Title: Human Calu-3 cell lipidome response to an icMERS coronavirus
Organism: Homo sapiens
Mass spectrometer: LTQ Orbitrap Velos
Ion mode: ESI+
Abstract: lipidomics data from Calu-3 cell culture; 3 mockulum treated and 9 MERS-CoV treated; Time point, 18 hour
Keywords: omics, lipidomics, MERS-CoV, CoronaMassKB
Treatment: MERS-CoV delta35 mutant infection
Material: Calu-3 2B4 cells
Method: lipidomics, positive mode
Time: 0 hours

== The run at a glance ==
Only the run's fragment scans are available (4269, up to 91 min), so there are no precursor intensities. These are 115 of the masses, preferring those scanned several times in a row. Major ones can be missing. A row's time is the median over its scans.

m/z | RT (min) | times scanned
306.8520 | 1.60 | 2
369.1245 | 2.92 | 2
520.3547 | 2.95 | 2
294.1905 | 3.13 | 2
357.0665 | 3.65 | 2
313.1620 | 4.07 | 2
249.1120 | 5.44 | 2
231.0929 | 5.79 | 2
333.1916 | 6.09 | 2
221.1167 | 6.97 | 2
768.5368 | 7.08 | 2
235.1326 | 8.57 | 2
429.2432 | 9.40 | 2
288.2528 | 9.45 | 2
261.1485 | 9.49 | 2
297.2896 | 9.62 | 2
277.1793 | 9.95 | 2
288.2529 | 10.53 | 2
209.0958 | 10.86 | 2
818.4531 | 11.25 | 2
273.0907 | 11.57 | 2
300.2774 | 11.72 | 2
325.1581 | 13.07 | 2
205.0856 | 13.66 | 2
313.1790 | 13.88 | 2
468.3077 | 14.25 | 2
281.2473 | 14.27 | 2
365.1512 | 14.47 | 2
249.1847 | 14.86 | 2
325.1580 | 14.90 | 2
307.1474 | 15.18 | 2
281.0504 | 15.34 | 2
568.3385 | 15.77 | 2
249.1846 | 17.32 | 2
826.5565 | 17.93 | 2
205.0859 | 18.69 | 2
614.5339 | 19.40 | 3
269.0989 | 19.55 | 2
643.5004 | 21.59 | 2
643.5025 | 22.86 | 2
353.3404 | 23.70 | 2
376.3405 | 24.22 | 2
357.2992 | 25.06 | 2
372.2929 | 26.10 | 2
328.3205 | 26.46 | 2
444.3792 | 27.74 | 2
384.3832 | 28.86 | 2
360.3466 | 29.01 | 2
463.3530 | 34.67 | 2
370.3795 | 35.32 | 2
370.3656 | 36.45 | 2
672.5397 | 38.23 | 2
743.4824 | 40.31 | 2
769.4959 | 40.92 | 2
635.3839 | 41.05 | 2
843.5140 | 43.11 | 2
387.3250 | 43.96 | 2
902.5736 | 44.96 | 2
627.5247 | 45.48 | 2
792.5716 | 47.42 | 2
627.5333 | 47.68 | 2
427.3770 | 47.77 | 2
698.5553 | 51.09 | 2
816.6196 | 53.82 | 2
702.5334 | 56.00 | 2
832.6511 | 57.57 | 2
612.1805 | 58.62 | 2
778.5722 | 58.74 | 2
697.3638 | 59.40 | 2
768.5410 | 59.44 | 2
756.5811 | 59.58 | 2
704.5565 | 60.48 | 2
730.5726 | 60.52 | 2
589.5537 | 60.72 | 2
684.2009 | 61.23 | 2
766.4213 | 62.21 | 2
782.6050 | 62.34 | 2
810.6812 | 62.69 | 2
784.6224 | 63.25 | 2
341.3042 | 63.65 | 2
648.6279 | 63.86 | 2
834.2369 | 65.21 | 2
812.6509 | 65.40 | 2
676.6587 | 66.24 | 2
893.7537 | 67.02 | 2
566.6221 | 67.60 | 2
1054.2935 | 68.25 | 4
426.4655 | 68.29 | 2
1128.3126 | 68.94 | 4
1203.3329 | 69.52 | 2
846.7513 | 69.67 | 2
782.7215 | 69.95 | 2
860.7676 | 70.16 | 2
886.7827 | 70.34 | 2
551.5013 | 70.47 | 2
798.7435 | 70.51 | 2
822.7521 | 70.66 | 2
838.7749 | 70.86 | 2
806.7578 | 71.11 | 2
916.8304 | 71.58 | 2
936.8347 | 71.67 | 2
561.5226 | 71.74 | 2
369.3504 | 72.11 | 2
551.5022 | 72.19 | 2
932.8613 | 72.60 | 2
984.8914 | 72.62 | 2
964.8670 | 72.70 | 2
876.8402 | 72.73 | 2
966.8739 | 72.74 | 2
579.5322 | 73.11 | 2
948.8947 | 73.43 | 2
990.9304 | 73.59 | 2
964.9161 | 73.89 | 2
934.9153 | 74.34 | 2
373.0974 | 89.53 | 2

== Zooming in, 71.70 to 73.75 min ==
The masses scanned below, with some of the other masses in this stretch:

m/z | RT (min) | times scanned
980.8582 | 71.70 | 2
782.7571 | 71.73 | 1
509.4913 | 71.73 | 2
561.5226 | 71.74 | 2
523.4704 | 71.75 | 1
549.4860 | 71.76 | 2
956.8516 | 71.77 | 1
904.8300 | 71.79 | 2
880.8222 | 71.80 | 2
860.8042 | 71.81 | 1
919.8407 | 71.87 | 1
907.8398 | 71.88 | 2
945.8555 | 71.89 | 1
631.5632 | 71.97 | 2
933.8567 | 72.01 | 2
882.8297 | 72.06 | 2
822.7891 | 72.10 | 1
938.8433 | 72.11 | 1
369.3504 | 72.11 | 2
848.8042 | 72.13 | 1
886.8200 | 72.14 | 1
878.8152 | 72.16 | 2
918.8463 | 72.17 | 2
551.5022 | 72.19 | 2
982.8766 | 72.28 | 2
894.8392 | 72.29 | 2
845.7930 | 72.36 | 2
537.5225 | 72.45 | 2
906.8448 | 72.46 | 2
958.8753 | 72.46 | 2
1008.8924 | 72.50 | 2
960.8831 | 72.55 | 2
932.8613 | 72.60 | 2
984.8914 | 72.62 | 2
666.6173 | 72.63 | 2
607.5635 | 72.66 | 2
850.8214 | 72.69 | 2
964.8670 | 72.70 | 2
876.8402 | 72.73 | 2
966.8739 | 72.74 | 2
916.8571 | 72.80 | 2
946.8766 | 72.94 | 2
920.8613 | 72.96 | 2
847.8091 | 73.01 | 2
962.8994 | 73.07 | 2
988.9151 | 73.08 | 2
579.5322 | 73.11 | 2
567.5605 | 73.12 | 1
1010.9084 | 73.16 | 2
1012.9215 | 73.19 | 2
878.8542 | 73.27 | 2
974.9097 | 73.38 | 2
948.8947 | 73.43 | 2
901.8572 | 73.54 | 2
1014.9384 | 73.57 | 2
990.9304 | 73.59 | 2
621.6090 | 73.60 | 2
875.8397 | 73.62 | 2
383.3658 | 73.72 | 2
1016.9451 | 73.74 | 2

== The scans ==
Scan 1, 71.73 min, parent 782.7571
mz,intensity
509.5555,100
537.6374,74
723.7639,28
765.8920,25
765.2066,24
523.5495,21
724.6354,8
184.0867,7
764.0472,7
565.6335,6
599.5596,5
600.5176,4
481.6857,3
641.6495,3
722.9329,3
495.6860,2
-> Ion formula probably C49H100NO5+. A better scan would help confirm this.

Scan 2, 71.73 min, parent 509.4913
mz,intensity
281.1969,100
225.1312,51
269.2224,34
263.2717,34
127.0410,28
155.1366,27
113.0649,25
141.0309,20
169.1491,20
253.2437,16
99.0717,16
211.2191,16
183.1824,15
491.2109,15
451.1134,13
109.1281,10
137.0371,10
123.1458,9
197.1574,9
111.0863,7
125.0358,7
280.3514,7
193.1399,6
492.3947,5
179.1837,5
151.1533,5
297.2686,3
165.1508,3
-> Ion formula probably C33H65O3+. A better scan would help confirm this. Some main peaks are unassigned, so the spectrum may be mixed.

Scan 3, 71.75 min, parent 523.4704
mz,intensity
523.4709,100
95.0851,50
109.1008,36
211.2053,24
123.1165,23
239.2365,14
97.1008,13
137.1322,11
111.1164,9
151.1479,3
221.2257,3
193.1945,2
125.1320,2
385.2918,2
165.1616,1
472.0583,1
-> Ion formula probably C33H63O4+.
Peak formulas, by exact mass: 95.0851 = C7H11+; 97.1008 = C7H13+; 109.1008 = C8H13+; 111.1164 = C8H15+; 123.1165 = C9H15+; 125.1320 = C9H17+; 137.1322 = C10H17+; 151.1479 = C11H19+; 193.1945 = C14H25+; 211.2053 = C14H27O+; 221.2257 = C16H29+; 239.2365 = C16H31O+; 523.4709 = C33H63O4+ (precursor)

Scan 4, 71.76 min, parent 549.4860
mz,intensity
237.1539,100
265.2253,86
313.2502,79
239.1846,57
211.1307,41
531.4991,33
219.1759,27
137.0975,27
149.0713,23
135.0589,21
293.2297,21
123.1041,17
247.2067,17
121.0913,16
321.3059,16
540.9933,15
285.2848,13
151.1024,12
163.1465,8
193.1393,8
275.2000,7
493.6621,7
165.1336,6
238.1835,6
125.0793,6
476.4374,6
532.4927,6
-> Ion formula C35H65O4+; adduct and structure open. A better scan would help confirm this.

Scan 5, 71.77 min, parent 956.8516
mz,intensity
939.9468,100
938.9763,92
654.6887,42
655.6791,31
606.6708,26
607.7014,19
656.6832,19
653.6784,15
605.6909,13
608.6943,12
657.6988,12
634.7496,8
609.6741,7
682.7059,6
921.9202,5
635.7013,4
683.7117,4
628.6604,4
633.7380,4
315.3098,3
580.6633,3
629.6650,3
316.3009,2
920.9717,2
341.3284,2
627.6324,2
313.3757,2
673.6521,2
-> Ion formula probably C61H112NO6+. The selected precursor is its M+2 isotope peak.

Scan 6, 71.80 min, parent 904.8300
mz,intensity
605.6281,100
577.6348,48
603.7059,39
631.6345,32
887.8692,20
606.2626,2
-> Ion formula probably C57H110NO6+.

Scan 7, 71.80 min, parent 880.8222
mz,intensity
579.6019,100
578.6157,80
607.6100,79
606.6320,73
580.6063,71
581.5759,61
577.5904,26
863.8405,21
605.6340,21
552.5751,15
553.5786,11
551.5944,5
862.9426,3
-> Ion formula probably C55H108NO6+. The selected precursor is its M+2 isotope peak.

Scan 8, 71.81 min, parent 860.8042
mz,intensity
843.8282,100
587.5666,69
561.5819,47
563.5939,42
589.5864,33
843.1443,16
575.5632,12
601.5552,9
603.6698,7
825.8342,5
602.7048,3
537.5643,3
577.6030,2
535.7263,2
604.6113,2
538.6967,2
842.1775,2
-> Ion formula probably C55H106NO5+. A better scan would help confirm this.

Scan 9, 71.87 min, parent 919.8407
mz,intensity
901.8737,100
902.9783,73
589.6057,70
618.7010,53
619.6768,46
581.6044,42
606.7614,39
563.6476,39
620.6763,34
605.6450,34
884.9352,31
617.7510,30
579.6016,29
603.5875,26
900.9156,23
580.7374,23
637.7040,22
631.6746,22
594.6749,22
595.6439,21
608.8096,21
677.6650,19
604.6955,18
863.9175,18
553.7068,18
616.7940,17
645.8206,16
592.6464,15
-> Ion formula probably C57H111N2O6+. This ion alone may not settle the call.

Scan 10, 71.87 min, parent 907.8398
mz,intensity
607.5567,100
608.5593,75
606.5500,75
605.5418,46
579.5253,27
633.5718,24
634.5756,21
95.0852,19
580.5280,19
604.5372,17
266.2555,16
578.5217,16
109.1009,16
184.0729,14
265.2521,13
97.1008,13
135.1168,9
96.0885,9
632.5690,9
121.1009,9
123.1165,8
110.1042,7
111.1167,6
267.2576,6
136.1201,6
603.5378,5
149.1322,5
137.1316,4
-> Ion formula C56H111N2O6+; adduct and structure open. This ion alone may not settle the call.

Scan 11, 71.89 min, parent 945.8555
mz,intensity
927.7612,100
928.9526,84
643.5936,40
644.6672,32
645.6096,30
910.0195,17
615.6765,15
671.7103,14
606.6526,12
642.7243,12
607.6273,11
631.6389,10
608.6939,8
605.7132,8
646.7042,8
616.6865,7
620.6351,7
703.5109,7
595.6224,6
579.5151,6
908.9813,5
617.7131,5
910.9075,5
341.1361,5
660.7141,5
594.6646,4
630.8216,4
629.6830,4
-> Ion formula probably C59H113N2O6+. This ion alone may not settle the call.

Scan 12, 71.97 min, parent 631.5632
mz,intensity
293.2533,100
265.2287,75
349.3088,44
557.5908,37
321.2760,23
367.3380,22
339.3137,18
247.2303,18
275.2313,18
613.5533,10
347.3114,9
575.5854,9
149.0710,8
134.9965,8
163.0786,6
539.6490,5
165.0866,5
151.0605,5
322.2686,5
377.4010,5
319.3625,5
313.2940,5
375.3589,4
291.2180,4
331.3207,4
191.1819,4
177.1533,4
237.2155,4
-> Ion formula probably C41H75O4+. A better scan would help confirm this.

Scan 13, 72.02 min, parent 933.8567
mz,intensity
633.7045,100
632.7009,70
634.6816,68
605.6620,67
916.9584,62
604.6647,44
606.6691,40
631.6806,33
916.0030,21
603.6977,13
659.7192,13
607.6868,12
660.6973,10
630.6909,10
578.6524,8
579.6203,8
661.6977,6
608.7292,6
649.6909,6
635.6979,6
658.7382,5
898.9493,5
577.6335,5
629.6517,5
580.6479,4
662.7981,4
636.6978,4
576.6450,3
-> Ion formula probably C58H113N2O6+. A better scan would help confirm this.

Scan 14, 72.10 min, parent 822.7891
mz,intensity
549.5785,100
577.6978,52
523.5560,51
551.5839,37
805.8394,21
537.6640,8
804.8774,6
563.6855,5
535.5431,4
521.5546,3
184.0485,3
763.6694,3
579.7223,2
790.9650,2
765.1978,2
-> Ion formula probably C52H104NO5+.

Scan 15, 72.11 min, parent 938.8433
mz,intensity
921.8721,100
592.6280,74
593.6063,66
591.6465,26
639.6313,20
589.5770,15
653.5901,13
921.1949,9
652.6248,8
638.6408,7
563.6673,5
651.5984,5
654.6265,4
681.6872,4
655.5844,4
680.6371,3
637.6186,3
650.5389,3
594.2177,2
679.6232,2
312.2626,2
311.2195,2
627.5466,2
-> Ion formula probably C61H110NO5+. The selected precursor is its M+2 isotope peak.

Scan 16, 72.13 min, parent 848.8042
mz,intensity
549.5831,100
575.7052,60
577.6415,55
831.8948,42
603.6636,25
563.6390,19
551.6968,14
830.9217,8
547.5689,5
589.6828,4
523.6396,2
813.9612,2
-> Ion formula probably C54H106NO5+. A better scan would help confirm this.

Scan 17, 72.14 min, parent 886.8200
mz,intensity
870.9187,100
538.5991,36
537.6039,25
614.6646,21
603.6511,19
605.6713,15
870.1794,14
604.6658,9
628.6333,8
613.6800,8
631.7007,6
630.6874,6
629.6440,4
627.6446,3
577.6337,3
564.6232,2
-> Ion formula probably C57H108NO5+. A better scan would help confirm this. Some main peaks are unassigned, so the spectrum may be mixed.

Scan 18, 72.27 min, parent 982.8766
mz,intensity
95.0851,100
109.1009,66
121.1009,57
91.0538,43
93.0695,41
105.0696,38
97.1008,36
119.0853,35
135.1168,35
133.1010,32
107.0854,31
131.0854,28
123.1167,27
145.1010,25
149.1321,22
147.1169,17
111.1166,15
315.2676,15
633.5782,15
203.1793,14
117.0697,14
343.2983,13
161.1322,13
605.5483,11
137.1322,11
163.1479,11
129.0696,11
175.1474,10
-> C63H116NO6+; most likely C63H112O6 as [M+NH4]+. No structure assigned. Class: Glycerolipids.
Peak formulas, by exact mass: 91.0538 = C7H7+; 93.0695 = C7H9+; 95.0851 = C7H11+; 97.1008 = C7H13+; 105.0696 = C8H9+; 107.0854 = C8H11+; 109.1009 = C8H13+; 111.1166 = C8H15+; 117.0697 = C9H9+; 119.0853 = C9H11+; 121.1009 = C9H13+; 123.1167 = C9H15+; 129.0696 = C10H9+; 131.0854 = C10H11+; 133.1010 = C10H13+; 135.1168 = C10H15+; 137.1322 = C10H17+; 145.1010 = C11H13+; 147.1169 = C11H15+; 149.1321 = C11H17+; 161.1322 = C12H17+; 163.1479 = C12H19+; 175.1474 = C13H19+; 203.1793 = C15H23+; 315.2676 = C22H35O+; 343.2983 = C24H39O+; 605.5483 = C39H73O4+; 633.5782 = C41H77O4+

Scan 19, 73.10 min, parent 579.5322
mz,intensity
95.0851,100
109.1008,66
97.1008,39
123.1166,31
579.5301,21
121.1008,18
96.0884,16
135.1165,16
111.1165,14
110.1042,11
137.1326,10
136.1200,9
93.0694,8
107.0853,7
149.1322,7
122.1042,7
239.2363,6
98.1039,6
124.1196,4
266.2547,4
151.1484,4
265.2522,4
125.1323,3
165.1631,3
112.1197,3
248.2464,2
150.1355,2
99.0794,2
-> Ion formula probably C37H71O4+.
Peak formulas, by exact mass: 93.0694 = C7H9+; 95.0851 = C7H11+; 97.1008 = C7H13+; 107.0853 = C8H11+; 109.1008 = C8H13+; 111.1165 = C8H15+; 121.1008 = C9H13+; 123.1166 = C9H15+; 135.1165 = C10H15+; 137.1326 = C10H17+; 149.1322 = C11H17+; 239.2363 = C16H31O+; 579.5301 = C37H71O4+ (precursor)

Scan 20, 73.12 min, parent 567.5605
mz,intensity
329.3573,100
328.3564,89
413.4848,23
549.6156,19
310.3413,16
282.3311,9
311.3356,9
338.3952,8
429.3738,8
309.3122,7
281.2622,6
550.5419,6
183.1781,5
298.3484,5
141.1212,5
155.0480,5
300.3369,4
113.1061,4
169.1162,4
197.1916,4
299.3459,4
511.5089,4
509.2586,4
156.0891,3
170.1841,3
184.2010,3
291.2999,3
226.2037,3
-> Ion formula probably C39H71N2+. A better scan would help confirm this.

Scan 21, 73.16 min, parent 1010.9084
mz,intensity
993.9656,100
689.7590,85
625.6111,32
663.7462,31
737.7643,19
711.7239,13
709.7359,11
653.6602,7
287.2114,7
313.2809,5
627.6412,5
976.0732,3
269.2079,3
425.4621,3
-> Ion formula probably C65H120NO6+.

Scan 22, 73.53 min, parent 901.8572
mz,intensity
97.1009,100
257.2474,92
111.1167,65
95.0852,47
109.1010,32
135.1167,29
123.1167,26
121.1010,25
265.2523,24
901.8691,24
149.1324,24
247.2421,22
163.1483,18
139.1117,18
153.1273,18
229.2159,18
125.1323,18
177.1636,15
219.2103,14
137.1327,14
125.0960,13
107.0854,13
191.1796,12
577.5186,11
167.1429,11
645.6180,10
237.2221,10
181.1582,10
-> Ion formula probably C59H113O5+.
Peak formulas, by exact mass: 95.0852 = C7H11+; 97.1009 = C7H13+; 107.0854 = C8H11+; 109.1010 = C8H13+; 111.1167 = C8H15+; 121.1010 = C9H13+; 123.1167 = C9H15+; 125.0960 = C8H13O+; 125.1323 = C9H17+; 135.1167 = C10H15+; 137.1327 = C10H17+; 139.1117 = C9H15O+; 149.1324 = C11H17+; 153.1273 = C10H17O+; 163.1483 = C12H19+; 167.1429 = C11H19O+; 177.1636 = C13H21+; 181.1582 = C12H21O+; 191.1796 = C14H23+; 219.2103 = C16H27+; 229.2159 = C14H29O2+; 247.2421 = C18H31+; 257.2474 = C16H33O2+; 265.2523 = C18H33O+; 577.5186 = C37H69O4+; 645.6180 = C43H81O3+

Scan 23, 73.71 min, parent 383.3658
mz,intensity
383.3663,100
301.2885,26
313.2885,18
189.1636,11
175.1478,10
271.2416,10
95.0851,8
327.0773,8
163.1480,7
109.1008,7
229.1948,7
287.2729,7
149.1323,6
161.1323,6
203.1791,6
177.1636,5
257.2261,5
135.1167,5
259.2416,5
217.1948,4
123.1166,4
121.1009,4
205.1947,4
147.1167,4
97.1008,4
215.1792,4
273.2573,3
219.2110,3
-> Ion formula C28H47+; adduct and structure open. Class: Steroids and steroid derivatives.
Peak formulas, by exact mass: 95.0851 = C7H11+; 97.1008 = C7H13+; 109.1008 = C8H13+; 121.1009 = C9H13+; 123.1166 = C9H15+; 135.1167 = C10H15+; 147.1167 = C11H15+; 149.1323 = C11H17+; 161.1323 = C12H17+; 163.1480 = C12H19+; 175.1478 = C13H19+; 177.1636 = C13H21+; 189.1636 = C14H21+ loss of C14H26; 203.1791 = C15H23+ loss of C13H24; 205.1947 = C15H25+ loss of C13H22; 215.1792 = C16H23+ loss of C12H24; 217.1948 = C16H25+ loss of C12H22; 219.2110 = C16H27+ loss of C12H20; 229.1948 = C17H25+ loss of C11H22; 257.2261 = C19H29+ loss of C9H18; 259.2416 = C19H31+ loss of C9H16; 271.2416 = C20H31+ loss of C8H16; 273.2573 = C20H33+ loss of C8H14; 287.2729 = C21H35+ loss of C7H12; 301.2885 = C22H37+ loss of C6H10; 313.2885 = C23H37+ loss of C5H10; 383.3663 = C28H47+ (precursor)

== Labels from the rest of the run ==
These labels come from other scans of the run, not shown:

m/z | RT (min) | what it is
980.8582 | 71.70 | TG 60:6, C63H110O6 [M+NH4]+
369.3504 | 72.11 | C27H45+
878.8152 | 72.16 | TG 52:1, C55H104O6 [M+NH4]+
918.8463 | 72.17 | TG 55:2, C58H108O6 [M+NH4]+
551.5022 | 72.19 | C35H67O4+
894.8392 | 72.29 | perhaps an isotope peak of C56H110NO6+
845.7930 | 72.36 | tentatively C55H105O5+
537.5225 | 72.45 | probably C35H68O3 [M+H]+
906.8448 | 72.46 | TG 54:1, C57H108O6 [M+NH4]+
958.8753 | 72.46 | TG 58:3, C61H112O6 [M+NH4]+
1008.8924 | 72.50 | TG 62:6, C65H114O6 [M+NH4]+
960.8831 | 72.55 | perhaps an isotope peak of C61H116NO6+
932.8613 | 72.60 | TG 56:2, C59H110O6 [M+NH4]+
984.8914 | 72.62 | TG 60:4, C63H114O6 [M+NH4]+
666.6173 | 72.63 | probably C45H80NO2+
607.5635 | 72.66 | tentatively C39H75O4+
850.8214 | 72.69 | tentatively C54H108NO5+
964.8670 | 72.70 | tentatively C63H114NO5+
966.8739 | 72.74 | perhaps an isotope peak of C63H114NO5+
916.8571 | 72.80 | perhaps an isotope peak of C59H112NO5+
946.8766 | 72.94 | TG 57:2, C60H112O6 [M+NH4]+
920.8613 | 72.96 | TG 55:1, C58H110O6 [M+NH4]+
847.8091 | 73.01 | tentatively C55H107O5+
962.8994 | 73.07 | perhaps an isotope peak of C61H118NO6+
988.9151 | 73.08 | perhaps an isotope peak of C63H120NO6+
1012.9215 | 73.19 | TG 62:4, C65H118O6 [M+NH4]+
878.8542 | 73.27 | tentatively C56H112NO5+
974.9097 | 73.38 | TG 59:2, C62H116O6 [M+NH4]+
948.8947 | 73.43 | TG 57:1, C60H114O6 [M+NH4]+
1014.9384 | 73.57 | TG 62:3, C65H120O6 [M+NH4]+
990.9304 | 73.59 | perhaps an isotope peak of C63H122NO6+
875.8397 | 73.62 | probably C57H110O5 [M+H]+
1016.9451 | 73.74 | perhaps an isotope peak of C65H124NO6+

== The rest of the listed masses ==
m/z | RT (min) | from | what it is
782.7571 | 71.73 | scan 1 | tentatively C49H100NO5+
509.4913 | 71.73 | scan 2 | tentatively C33H65O3+ (the spectrum may be mixed)
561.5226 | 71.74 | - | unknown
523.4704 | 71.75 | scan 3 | tentatively C33H63O4+
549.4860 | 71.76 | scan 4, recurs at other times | probably C35H65O4+ (perhaps background, or a peak's tail)
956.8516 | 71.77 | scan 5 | perhaps an isotope peak of C61H112NO6+
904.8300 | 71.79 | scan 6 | tentatively C57H110NO6+
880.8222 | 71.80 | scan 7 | perhaps an isotope peak of C55H108NO6+
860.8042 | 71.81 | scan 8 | tentatively C55H106NO5+
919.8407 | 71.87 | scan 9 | tentatively C57H111N2O6+
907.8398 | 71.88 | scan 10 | probably C56H111N2O6+
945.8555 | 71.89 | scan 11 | tentatively C59H113N2O6+
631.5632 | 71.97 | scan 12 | tentatively C41H75O4+
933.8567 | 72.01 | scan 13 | tentatively C58H113N2O6+
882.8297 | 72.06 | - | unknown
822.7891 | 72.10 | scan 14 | tentatively C52H104NO5+
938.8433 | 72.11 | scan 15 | perhaps an isotope peak of C61H110NO5+
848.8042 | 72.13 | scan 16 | tentatively C54H106NO5+
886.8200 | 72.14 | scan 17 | tentatively C57H108NO5+ (the spectrum may be mixed)
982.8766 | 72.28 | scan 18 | probably C63H112O6 [M+NH4]+
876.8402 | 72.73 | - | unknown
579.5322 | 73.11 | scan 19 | tentatively C37H71O4+
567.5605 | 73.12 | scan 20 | tentatively C39H71N2+
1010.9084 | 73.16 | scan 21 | tentatively C65H120NO6+
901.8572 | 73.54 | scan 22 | tentatively C59H113O5+
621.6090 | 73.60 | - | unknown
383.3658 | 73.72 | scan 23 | C28H47+